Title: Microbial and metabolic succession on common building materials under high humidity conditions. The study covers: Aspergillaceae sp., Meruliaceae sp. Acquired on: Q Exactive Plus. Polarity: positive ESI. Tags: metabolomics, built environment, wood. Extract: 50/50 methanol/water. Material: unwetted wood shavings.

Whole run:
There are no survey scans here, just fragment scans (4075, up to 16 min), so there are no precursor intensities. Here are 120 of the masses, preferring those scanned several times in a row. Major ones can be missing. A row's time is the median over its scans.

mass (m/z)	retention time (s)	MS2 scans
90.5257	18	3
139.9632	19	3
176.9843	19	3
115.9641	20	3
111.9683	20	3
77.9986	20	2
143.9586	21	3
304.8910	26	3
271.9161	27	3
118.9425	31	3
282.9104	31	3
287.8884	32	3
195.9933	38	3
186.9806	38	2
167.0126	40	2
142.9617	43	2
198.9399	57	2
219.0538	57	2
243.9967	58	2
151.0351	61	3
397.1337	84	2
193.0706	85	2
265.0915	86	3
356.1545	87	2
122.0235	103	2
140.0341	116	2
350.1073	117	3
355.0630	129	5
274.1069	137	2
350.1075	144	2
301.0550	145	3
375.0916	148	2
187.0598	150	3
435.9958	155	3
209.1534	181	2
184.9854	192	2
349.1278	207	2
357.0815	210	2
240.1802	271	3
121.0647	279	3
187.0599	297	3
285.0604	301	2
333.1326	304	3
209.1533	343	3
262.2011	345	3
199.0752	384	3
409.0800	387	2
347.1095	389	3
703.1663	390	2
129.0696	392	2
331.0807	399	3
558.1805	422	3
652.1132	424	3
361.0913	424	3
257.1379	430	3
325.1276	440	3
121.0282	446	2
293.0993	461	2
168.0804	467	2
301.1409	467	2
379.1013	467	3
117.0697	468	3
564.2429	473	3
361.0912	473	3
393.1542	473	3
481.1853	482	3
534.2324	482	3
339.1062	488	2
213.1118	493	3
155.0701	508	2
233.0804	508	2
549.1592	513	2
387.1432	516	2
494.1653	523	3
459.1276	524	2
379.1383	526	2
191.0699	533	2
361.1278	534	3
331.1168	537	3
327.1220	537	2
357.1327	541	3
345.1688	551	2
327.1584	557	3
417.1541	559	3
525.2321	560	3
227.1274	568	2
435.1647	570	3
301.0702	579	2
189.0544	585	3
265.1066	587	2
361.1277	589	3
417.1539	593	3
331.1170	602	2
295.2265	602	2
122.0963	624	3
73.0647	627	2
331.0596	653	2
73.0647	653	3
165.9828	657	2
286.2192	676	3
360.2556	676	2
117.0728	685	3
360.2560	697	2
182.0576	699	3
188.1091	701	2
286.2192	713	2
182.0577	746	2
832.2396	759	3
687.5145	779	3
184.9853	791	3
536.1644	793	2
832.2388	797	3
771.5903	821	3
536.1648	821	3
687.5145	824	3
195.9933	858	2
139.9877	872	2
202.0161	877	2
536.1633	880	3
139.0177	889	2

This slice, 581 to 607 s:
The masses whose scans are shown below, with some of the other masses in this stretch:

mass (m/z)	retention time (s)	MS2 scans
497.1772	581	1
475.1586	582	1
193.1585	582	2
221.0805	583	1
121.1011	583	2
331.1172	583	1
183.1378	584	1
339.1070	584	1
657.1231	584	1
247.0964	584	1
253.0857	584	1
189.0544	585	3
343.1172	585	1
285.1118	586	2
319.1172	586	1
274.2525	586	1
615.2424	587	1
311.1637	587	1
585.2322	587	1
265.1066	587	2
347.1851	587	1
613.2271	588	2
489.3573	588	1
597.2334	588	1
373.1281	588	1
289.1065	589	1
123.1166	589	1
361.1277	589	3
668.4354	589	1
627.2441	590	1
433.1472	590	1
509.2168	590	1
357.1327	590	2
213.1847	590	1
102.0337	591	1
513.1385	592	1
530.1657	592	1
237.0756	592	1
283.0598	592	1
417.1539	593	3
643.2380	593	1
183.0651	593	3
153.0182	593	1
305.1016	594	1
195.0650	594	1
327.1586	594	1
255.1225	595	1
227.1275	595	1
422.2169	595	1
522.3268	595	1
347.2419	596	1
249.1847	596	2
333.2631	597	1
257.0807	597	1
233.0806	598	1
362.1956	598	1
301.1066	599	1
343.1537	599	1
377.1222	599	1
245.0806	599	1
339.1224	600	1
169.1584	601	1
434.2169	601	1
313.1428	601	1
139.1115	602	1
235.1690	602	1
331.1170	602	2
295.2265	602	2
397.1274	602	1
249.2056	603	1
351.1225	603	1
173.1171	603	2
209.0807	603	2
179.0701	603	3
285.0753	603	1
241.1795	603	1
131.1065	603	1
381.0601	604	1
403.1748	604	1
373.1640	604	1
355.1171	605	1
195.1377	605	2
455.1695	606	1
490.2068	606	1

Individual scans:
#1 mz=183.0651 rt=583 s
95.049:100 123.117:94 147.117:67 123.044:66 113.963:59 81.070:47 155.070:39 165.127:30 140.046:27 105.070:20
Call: Likely formula C9H10O4 ([M+H]+, ion C9H11O4+).
Fragment ions: 81.070 = C6H9+; 95.049 = C6H7O+; 105.070 = C8H9+; 123.044 = C7H7O2+; 140.046 = C7H8O3+•; 155.070 = C8H11O3+
Chance of each structure for C9H10O4 [M+H]+: Syringaldehyde, COc1cc(C=O)cc(OC)c1O 0.35; not listed 0.65

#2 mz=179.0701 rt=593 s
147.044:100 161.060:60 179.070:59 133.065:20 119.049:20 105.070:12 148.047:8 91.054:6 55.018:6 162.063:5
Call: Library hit: Coniferyl aldehyde; C10H10O3; [M+H]+; COc1cc(C=CC=O)ccc1O. Belongs to Benzenoids > Phenols.
Fragment ions: 55.018 = C3H3O+; 91.054 = C7H7+ benzyl/tropylium; 105.070 = C8H9+; 119.049 = C8H7O+; 133.065 = C9H9O+; 147.044 = C9H7O2+ coumaroyl acylium; 161.060 = C10H9O2+; 179.070 = C10H11O3+ precursor

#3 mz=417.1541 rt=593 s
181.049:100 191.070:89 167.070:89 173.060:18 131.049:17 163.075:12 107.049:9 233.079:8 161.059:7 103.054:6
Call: Composition C22H25O8+; not identified further. Likely class: Furanoid lignans.
Fragment ions: 103.054 = C8H7+; 107.049 = C7H7O+; 131.049 = C9H7O+; 161.059 = C10H9O2+; 163.075 = C10H11O2+; 167.070 = C9H11O3+; 173.060 = C11H9O2+; 181.049 = C9H9O4+; 191.070 = C11H11O3+

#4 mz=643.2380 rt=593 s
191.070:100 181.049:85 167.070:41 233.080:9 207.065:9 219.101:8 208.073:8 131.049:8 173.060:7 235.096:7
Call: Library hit: HDPP-syringaresinol; C33H38O13; [M+H]+; COc1cc(C(=O)C(CO)Oc2c(OC)cc(C3OCC4C(c5cc(OC)c(O)c(OC)c5)OCC34)cc2OC)cc(OC)c1O.
Fragment ions: 131.049 = C9H7O+; 167.070 = C9H11O3+; 173.060 = C11H9O2+; 181.049 = C9H9O4+ from *C(=O)c1cc(OC)c(O)c(OC)c1; 191.070 = C11H11O3+; 207.065 = C11H11O4+; 219.101 = C13H15O3+; 233.080 = C13H13O4+; 235.096 = C13H15O4+

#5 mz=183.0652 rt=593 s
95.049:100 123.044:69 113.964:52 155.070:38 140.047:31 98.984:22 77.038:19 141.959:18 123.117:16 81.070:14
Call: Likely formula C9H10O4 ([M+H]+, ion C9H11O4+).
Fragment ions: 77.038 = C6H5+; 81.070 = C6H9+; 95.049 = C6H7O+; 123.044 = C7H7O2+; 140.047 = C7H8O3+•; 155.070 = C8H11O3+
Chance of each structure for C9H10O4 [M+H]+: Syringaldehyde, COc1cc(C=O)cc(OC)c1O 0.38; not listed 0.62

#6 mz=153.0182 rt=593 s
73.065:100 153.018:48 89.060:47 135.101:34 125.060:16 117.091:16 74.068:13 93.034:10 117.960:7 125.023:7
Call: Ion formula probably C7H5O4+. Much of the strong signal is not assigned to this ion.

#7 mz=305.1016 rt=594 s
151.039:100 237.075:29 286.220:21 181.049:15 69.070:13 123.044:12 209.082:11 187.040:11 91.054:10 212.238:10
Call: Likely formula C16H16O6 ([M+H]+, ion C16H17O6+).
Fragment ions: 69.070 = C5H9+; 91.054 = C7H7+; 123.044 = C7H7O2+; 151.039 = C8H7O3+; 181.049 = C9H9O4+; 209.082 = C11H13O4+; 237.075 = C12H13O5+

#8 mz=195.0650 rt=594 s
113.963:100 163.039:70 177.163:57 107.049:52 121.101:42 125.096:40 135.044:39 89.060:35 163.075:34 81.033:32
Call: Composition C10H11O4+; not identified further. Possibly formed in the source.

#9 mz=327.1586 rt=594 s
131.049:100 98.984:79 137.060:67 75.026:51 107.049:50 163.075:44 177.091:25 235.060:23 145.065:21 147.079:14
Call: Composition C20H23O4+; not identified further.
Fragment ions: 107.049 = C7H7O+; 131.049 = C9H7O+; 137.060 = C8H9O2+; 145.065 = C10H9O+; 147.079 = C10H11O+; 163.075 = C10H11O2+; 177.091 = C11H13O2+

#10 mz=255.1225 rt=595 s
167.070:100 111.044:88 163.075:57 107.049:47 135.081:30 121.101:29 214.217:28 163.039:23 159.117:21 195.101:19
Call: Likely formula C13H18O5 ([M+H]+, ion C13H19O5+).
Fragment ions: 107.049 = C7H7O+; 111.044 = C6H7O2+; 121.101 = C9H13+; 135.081 = C9H11O+; 159.117 = C12H15+; 163.075 = C10H11O2+; 167.070 = C9H11O3+; 195.101 = C11H15O3+
Chance of each structure for C13H18O5 [M+H]+: COc1cc(CCCOC(C)=O)cc(OC)c1O (in silico) 0.11; not listed 0.89

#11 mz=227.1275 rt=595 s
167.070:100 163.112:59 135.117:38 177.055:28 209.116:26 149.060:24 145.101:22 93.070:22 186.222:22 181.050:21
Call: Likely formula C12H18O4 ([M+H]+, ion C12H19O4+).
Fragment ions: 93.070 = C7H9+; 135.117 = C10H15+; 145.101 = C11H13+; 149.060 = C9H9O2+; 163.112 = C11H15O+; 167.070 = C9H11O3+; 209.116 = C12H17O3+

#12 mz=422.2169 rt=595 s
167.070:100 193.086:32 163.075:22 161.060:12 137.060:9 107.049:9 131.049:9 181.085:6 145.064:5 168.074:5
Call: Likely formula C22H28O7 ([M+NH4]+, ion C22H32NO7+).
Fragment ions: 107.049 = C7H7O+; 131.049 = C9H7O+; 137.060 = C8H9O2+; 145.064 = C10H9O+; 161.060 = C10H9O2+; 163.075 = C10H11O2+; 167.070 = C9H11O3+; 181.085 = C10H13O3+; 193.086 = C11H13O3+
Chance of each structure for C22H28O7 [M+NH4]+: COCC=Cc1ccc(OC(CO)Cc2cc(OC)c(O)c(OC)c2)c(OC)c1 (in silico) 0.13; COCC=Cc1ccc(OC(CO)C(OC)c2ccc(O)c(OC)c2)c(OC)c1 0.06; COCC=Cc1ccc(OC(COC)C(O)c2ccc(O)c(OC)c2)c(OC)c1 0.05; not listed 0.76

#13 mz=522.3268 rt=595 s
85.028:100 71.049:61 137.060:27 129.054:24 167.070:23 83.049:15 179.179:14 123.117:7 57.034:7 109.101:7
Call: Ion formula probably C25H48NO10+.
Fragment ions: 57.034 = C3H5O+; 71.049 = C4H7O+; 83.049 = C5H7O+; 85.028 = C4H5O2+; 109.101 = C8H13+; 123.117 = C9H15+; 129.054 = C6H9O3+; 137.060 = C8H9O2+; 167.070 = C9H11O3+; 179.179 = C13H23+

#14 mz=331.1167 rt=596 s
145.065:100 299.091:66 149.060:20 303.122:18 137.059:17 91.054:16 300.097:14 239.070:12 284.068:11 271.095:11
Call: Ion formula probably C18H19O6+.
Fragment ions: 91.054 = C7H7+; 137.059 = C8H9O2+; 145.065 = C10H9O+; 149.060 = C9H9O2+; 239.070 = C15H11O3+; 284.068 = C16H12O5+•; 299.091 = C17H15O5+; 303.122 = C17H19O5+

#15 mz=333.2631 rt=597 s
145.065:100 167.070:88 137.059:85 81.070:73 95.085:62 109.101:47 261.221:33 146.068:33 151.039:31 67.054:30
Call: Likely formula C18H36O5 ([M+H]+, ion C18H37O5+). Likely class: Fatty Acyls.
Fragment ions: 67.054 = C5H7+; 81.070 = C6H9+; 95.085 = C7H11+; 109.101 = C8H13+; 137.059 = C8H9O2+; 261.221 = C18H29O+

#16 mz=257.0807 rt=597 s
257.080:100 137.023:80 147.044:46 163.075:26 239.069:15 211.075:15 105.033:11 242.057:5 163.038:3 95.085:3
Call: Tentative: isoliquiritigenin (C15H12O4, [M+H]+), O=C(C=Cc1ccc(O)cc1)c1ccc(O)cc1O, or a close isomer. The spectrum does not separate it from Liquiritigenin (O=C1CC(c2ccc(O)cc2)Oc2cc(O)ccc21). Class: Phenylpropanoids and polyketides > Linear 1,3-diarylpropanoids.
Fragment ions: 137.023 = C7H5O3+; 147.044 = C9H7O2+; 163.038 = C9H7O3+; 211.075 = C14H11O2+; 239.069 = C15H11O3+; 257.080 = C15H13O4+ precursor

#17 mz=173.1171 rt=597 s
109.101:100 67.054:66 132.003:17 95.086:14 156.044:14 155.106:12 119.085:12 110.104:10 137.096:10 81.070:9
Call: Composition C9H17O3+; not identified further.
Fragment ions: 67.054 = C5H7+; 81.070 = C6H9+; 95.086 = C7H11+; 109.101 = C8H13+; 119.085 = C9H11+; 137.096 = C9H13O+; 155.106 = C9H15O2+

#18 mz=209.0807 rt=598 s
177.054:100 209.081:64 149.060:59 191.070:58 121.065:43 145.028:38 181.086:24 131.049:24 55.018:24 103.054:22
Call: Level 3: C11H12O4 | [M+H]+ | Sinapaldehyde or isomer | COc1cc(C=CC=O)cc(OC)c1O. (Phenols).
Fragment ions: 55.018 = C3H3O+; 103.054 = C8H7+; 121.065 = C8H9O+; 131.049 = C9H7O+; 145.028 = C9H5O2+; 149.060 = C9H9O2+; 177.054 = C10H9O3+; 191.070 = C11H11O3+; 209.081 = C11H13O4+ precursor

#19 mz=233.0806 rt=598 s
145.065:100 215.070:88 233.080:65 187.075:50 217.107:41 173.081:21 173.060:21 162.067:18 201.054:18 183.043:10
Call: Likely formula C13H12O4 ([M+H]+, ion C13H13O4+).
Fragment ions: 145.065 = C10H9O+; 162.067 = C10H10O2+•; 173.060 = C11H9O2+; 183.043 = C12H7O2+; 187.075 = C12H11O2+; 201.054 = C12H9O3+; 215.070 = C13H11O3+; 233.080 = C13H13O4+ precursor

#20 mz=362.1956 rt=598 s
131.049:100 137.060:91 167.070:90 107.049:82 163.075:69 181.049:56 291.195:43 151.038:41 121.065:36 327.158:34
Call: Likely formula C20H24O5 ([M+NH4]+, ion C20H28NO5+).
Fragment ions: 107.049 = C7H7O+; 121.065 = C8H9O+; 131.049 = C9H7O+; 137.060 = C8H9O2+; 151.038 = C8H7O3+; 163.075 = C10H11O2+; 167.070 = C9H11O3+; 181.049 = C9H9O4+; 291.195 = C18H27O3+; 327.158 = C20H23O4+
Chance of each structure for C20H24O5 [M+NH4]+: COc1cc(CCC(O)CC(=O)CCc2ccc(O)cc2)ccc1O 0.46; not listed 0.54

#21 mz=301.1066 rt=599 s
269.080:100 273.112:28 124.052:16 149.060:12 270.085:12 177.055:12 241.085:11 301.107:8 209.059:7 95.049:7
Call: Composition C17H17O5+; not identified further.
Fragment ions: 95.049 = C6H7O+; 124.052 = C7H8O2+•; 149.060 = C9H9O2+; 177.055 = C10H9O3+; 209.059 = C14H9O2+; 241.085 = C15H13O3+; 269.080 = C16H13O4+; 273.112 = C16H17O4+; 301.107 = C17H17O5+ precursor

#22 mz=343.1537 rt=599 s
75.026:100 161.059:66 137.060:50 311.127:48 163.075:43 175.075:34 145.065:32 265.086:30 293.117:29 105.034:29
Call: Likely formula C20H22O5 ([M+H]+, ion C20H23O5+).
Fragment ions: 105.034 = C7H5O+; 137.060 = C8H9O2+; 145.065 = C10H9O+; 161.059 = C10H9O2+; 163.075 = C10H11O2+; 175.075 = C11H11O2+; 265.086 = C17H13O3+; 293.117 = C19H17O3+; 311.127 = C19H19O4+

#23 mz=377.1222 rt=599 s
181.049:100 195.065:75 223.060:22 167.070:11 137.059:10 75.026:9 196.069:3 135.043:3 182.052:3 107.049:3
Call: Likely formula C19H20O8 ([M+H]+, ion C19H21O8+).
Fragment ions: 137.059 = C8H9O2+; 167.070 = C9H11O3+; 181.049 = C9H9O4+; 195.065 = C10H11O4+; 223.060 = C11H11O5+

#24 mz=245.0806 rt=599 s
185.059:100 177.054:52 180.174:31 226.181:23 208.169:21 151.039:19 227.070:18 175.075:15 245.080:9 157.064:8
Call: Composition C14H13O4+; not identified further.
Fragment ions: 151.039 = C8H7O3+; 157.064 = C11H9O+; 175.075 = C11H11O2+; 177.054 = C10H9O3+; 185.059 = C12H9O2+; 227.070 = C14H11O3+; 245.080 = C14H13O4+ precursor

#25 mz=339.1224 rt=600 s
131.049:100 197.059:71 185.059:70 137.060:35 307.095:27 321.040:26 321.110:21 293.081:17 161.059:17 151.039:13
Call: Composition C20H19O5+; not identified further.
Fragment ions: 131.049 = C9H7O+; 137.060 = C8H9O2+; 151.039 = C8H7O3+; 161.059 = C10H9O2+; 185.059 = C12H9O2+; 197.059 = C13H9O2+; 293.081 = C18H13O4+

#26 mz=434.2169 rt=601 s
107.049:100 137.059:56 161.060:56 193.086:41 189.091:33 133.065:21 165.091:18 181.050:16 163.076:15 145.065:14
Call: Likely formula C23H28O7 ([M+NH4]+, ion C23H32NO7+).
Fragment ions: 107.049 = C7H7O+; 133.065 = C9H9O+; 137.059 = C8H9O2+; 145.065 = C10H9O+; 161.060 = C10H9O2+; 163.076 = C10H11O2+; 165.091 = C10H13O2+; 181.050 = C9H9O4+; 189.091 = C12H13O2+; 193.086 = C11H13O3+

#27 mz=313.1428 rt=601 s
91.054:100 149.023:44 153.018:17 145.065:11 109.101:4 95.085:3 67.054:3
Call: Benzyl butyl phthalate, CCCCOC(=O)c1ccccc1C(=O)OCc1ccccc1 or a close isomer (C19H20O4, [M+H]+). Likely class: Benzene and substituted derivatives.
Fragment ions: 91.054 = C7H7+; 145.065 = C10H9O+; 149.023 = C8H5O3+; 153.018 = C7H5O4+
Chance of each structure for C19H20O4 [M+H]+: Benzyl butyl phthalate, CCCCOC(=O)c1ccccc1C(=O)OCc1ccccc1 0.45; not listed 0.55

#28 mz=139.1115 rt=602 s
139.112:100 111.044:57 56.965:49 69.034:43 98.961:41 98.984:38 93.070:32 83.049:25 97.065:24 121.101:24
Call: Composition C9H15O+; not identified further.

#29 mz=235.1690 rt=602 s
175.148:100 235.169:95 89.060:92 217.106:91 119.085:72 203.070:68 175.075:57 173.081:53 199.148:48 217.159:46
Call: Likely formula C15H22O2 ([M+H]+, ion C15H23O2+).
Fragment ions: 119.085 = C9H11+; 175.148 = C13H19+; 199.148 = C15H19+; 217.159 = C15H21O+; 235.169 = C15H23O2+ precursor

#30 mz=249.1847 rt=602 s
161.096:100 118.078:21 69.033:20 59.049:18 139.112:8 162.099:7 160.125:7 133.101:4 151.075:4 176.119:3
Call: Composition C16H25O2+; not identified further. Possibly formed in the source.
Fragment ions: 59.049 = C3H7O+; 69.033 = C4H5O+; 118.078 = C9H10+•; 139.112 = C9H15O+; 161.096 = C11H13O+

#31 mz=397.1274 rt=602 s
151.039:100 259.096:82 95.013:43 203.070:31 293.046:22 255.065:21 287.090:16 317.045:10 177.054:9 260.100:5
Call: Ion formula probably C22H21O7+. Another ion of the same compound would help confirm this.
Fragment ions: 95.013 = C5H3O2+; 151.039 = C8H7O3+; 177.054 = C10H9O3+; 203.070 = C12H11O3+; 255.065 = C15H11O4+; 259.096 = C15H15O4+; 287.090 = C16H15O5+

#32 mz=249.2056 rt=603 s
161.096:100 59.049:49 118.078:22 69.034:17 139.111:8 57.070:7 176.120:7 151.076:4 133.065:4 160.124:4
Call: Fragments with one fitting formula: 59.049 C3H7O+, 57.070 C4H9+.

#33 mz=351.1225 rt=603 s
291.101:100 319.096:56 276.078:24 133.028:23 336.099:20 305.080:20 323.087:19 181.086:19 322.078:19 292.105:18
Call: Composition C21H19O5+; not identified further.
Fragment ions: 133.028 = C8H5O2+; 181.086 = C10H13O3+; 276.078 = C18H12O3+•; 291.101 = C19H15O3+; 305.080 = C19H13O4+; 319.096 = C20H15O4+; 336.099 = C20H16O5+•

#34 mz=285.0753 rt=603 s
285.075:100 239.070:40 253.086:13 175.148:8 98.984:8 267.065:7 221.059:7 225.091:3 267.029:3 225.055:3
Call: Composition C16H13O5+; not identified further.
Fragment ions: 221.059 = C15H9O2+; 225.055 = C14H9O3+; 239.070 = C15H11O3+; 267.065 = C16H11O4+; 285.075 = C16H13O5+ precursor

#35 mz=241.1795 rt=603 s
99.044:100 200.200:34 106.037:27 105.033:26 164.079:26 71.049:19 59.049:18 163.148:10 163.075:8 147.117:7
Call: Likely formula C14H24O3 ([M+H]+, ion C14H25O3+).
Fragment ions: 59.049 = C3H7O+; 71.049 = C4H7O+; 99.044 = C5H7O2+; 105.033 = C7H5O+; 147.117 = C11H15+; 163.148 = C12H19+

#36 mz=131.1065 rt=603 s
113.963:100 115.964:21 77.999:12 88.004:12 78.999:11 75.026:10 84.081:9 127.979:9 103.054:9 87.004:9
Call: Composition C7H15O2+; not identified further. Another ion of the same compound would help confirm this. Much of the strong signal is not assigned to this ion.

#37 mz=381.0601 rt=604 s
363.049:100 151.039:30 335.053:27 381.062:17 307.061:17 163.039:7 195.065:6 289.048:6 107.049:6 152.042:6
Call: Likely formula C20H12O8 ([M+H]+, ion C20H13O8+).
Fragment ions: 151.039 = C8H7O3+; 163.039 = C9H7O3+; 307.061 = C18H11O5+; 363.049 = C20H11O7+; 381.062 = C20H13O8+ precursor

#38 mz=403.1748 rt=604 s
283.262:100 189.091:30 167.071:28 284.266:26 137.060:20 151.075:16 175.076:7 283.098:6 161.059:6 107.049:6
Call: Ion formula probably C22H27O7+. Much of the strong signal is not assigned to this ion.

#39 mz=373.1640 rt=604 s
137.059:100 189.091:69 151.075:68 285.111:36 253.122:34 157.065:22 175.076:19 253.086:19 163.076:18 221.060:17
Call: Composition C21H25O6+; not identified further.
Fragment ions: 137.059 = C8H9O2+; 151.075 = C9H11O2+; 157.065 = C11H9O+; 163.076 = C10H11O2+; 175.076 = C11H11O2+; 189.091 = C12H13O2+; 253.086 = C16H13O3+; 253.122 = C17H17O2+; 285.111 = C17H17O4+

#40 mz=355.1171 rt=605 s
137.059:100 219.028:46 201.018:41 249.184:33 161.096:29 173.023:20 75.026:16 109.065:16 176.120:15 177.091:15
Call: Likely formula C20H18O6 ([M+H]+, ion C20H19O6+).
Fragment ions: 109.065 = C7H9O+; 137.059 = C8H9O2+; 161.096 = C11H13O+; 177.091 = C11H13O2+; 219.028 = C11H7O5+

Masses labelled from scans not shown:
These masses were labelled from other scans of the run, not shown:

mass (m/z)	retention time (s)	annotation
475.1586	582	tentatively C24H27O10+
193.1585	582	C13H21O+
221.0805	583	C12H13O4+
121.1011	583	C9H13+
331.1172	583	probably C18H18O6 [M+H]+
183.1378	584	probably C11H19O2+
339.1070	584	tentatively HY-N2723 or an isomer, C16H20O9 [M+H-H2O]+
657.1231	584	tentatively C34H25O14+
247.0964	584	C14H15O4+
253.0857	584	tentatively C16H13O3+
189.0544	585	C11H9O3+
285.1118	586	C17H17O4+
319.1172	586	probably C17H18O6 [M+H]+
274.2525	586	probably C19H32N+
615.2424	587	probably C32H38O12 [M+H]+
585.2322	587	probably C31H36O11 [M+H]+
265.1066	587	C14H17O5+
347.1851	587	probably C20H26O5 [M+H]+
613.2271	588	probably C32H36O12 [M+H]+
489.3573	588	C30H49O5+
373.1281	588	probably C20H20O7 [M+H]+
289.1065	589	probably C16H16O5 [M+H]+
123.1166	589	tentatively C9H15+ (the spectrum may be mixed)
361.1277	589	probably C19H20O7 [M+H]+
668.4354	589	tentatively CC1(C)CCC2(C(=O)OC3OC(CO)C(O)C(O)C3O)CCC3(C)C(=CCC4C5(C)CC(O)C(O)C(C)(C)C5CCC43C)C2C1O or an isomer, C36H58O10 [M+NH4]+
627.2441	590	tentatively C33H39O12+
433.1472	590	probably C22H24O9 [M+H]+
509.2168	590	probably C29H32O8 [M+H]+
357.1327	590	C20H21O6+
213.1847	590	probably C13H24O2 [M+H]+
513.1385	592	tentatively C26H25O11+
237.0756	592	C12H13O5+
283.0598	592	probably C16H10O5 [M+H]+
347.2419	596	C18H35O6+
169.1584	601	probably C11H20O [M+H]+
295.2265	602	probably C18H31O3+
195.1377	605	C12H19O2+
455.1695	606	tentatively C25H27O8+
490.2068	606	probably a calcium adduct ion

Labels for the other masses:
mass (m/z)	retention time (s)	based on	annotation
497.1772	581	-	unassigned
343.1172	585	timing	probably [M+H-H2O]+ of the molecule that gives 361.1277 (C19H20O7)
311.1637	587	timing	probably [M+H-2H2O]+ of the molecule that gives 347.1851 (C20H26O5)
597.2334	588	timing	probably [M+H-H2O]+ of the molecule that gives 615.2424 (C32H38O12)
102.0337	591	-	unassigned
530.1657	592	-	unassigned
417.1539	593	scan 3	C22H25O8+
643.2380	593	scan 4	putatively HDPP-syringaresinol, C33H38O13 [M+H]+
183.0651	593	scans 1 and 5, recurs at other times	probably C9H10O4 [M+H]+ (perhaps background, or a peak's tail)
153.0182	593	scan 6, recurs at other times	tentatively C7H5O4+ (the spectrum may be mixed) (perhaps background, or a peak's tail)
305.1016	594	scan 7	probably C16H16O6 [M+H]+
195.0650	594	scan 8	probably C10H11O4+
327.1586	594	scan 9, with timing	probably [M+H-H2O]+ of the molecule that gives 362.1956 (C20H24O5)
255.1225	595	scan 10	probably C13H18O5 [M+H]+
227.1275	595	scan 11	probably C12H18O4 [M+H]+
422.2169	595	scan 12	probably C22H28O7 [M+NH4]+
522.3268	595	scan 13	tentatively C25H48NO10+
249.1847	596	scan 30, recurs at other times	C16H25O2+ (perhaps background, or a peak's tail)
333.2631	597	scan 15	probably C18H36O5 [M+H]+
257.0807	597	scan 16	tentatively isoliquiritigenin or an isomer, C15H12O4 [M+H]+
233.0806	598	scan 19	probably C13H12O4 [M+H]+
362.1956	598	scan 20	probably C20H24O5 [M+NH4]+
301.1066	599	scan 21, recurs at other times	C17H17O5+ (perhaps background, or a peak's tail)
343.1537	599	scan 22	probably C20H22O5 [M+H]+
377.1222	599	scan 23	probably C19H20O8 [M+H]+
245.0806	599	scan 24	C14H13O4+
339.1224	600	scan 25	C20H19O5+
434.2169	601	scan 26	probably C23H28O7 [M+NH4]+
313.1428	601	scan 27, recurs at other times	Benzyl butyl phthalate or an isomer, C19H20O4 [M+H]+, usually a lab contaminant (perhaps background, or a peak's tail)
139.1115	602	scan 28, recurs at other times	probably C9H15O+ (perhaps background, or a peak's tail)
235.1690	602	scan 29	probably C15H22O2 [M+H]+
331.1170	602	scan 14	tentatively C18H19O6+
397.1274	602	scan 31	tentatively C22H21O7+
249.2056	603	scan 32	unassigned
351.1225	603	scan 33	C21H19O5+
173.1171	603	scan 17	C9H17O3+
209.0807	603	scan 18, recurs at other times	tentatively Sinapaldehyde or an isomer, C11H12O4 [M+H]+ (perhaps background, or a peak's tail)
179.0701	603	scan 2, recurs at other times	putatively Coniferyl aldehyde, C10H10O3 [M+H]+ (perhaps background, or a peak's tail)
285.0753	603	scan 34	C16H13O5+
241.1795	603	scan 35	probably C14H24O3 [M+H]+
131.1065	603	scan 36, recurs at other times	probably C7H15O2+ (the spectrum may be mixed) (perhaps background, or a peak's tail)
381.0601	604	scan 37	probably C20H12O8 [M+H]+
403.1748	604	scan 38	tentatively C22H27O7+ (the spectrum may be mixed)
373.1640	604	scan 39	C21H25O6+
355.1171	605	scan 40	probably C20H18O6 [M+H]+

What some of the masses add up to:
- At 587 s, 2 masses probably come from one molecule, C32H38O12: 615.2424 [M+H]+ and 597.2334 [M+H-H2O]+.
- At 587 s, 2 masses probably come from one molecule, C20H26O5: 347.1851 [M+H]+ and 311.1637 [M+H-2H2O]+.
- At 589 s, 2 masses probably come from one molecule, C19H20O7: 361.1277 [M+H]+ and 343.1172 [M+H-H2O]+.
- At 598 s, 2 masses probably come from one molecule, C20H24O5: 362.1956 [M+NH4]+ and 327.1586 [M+H-H2O]+.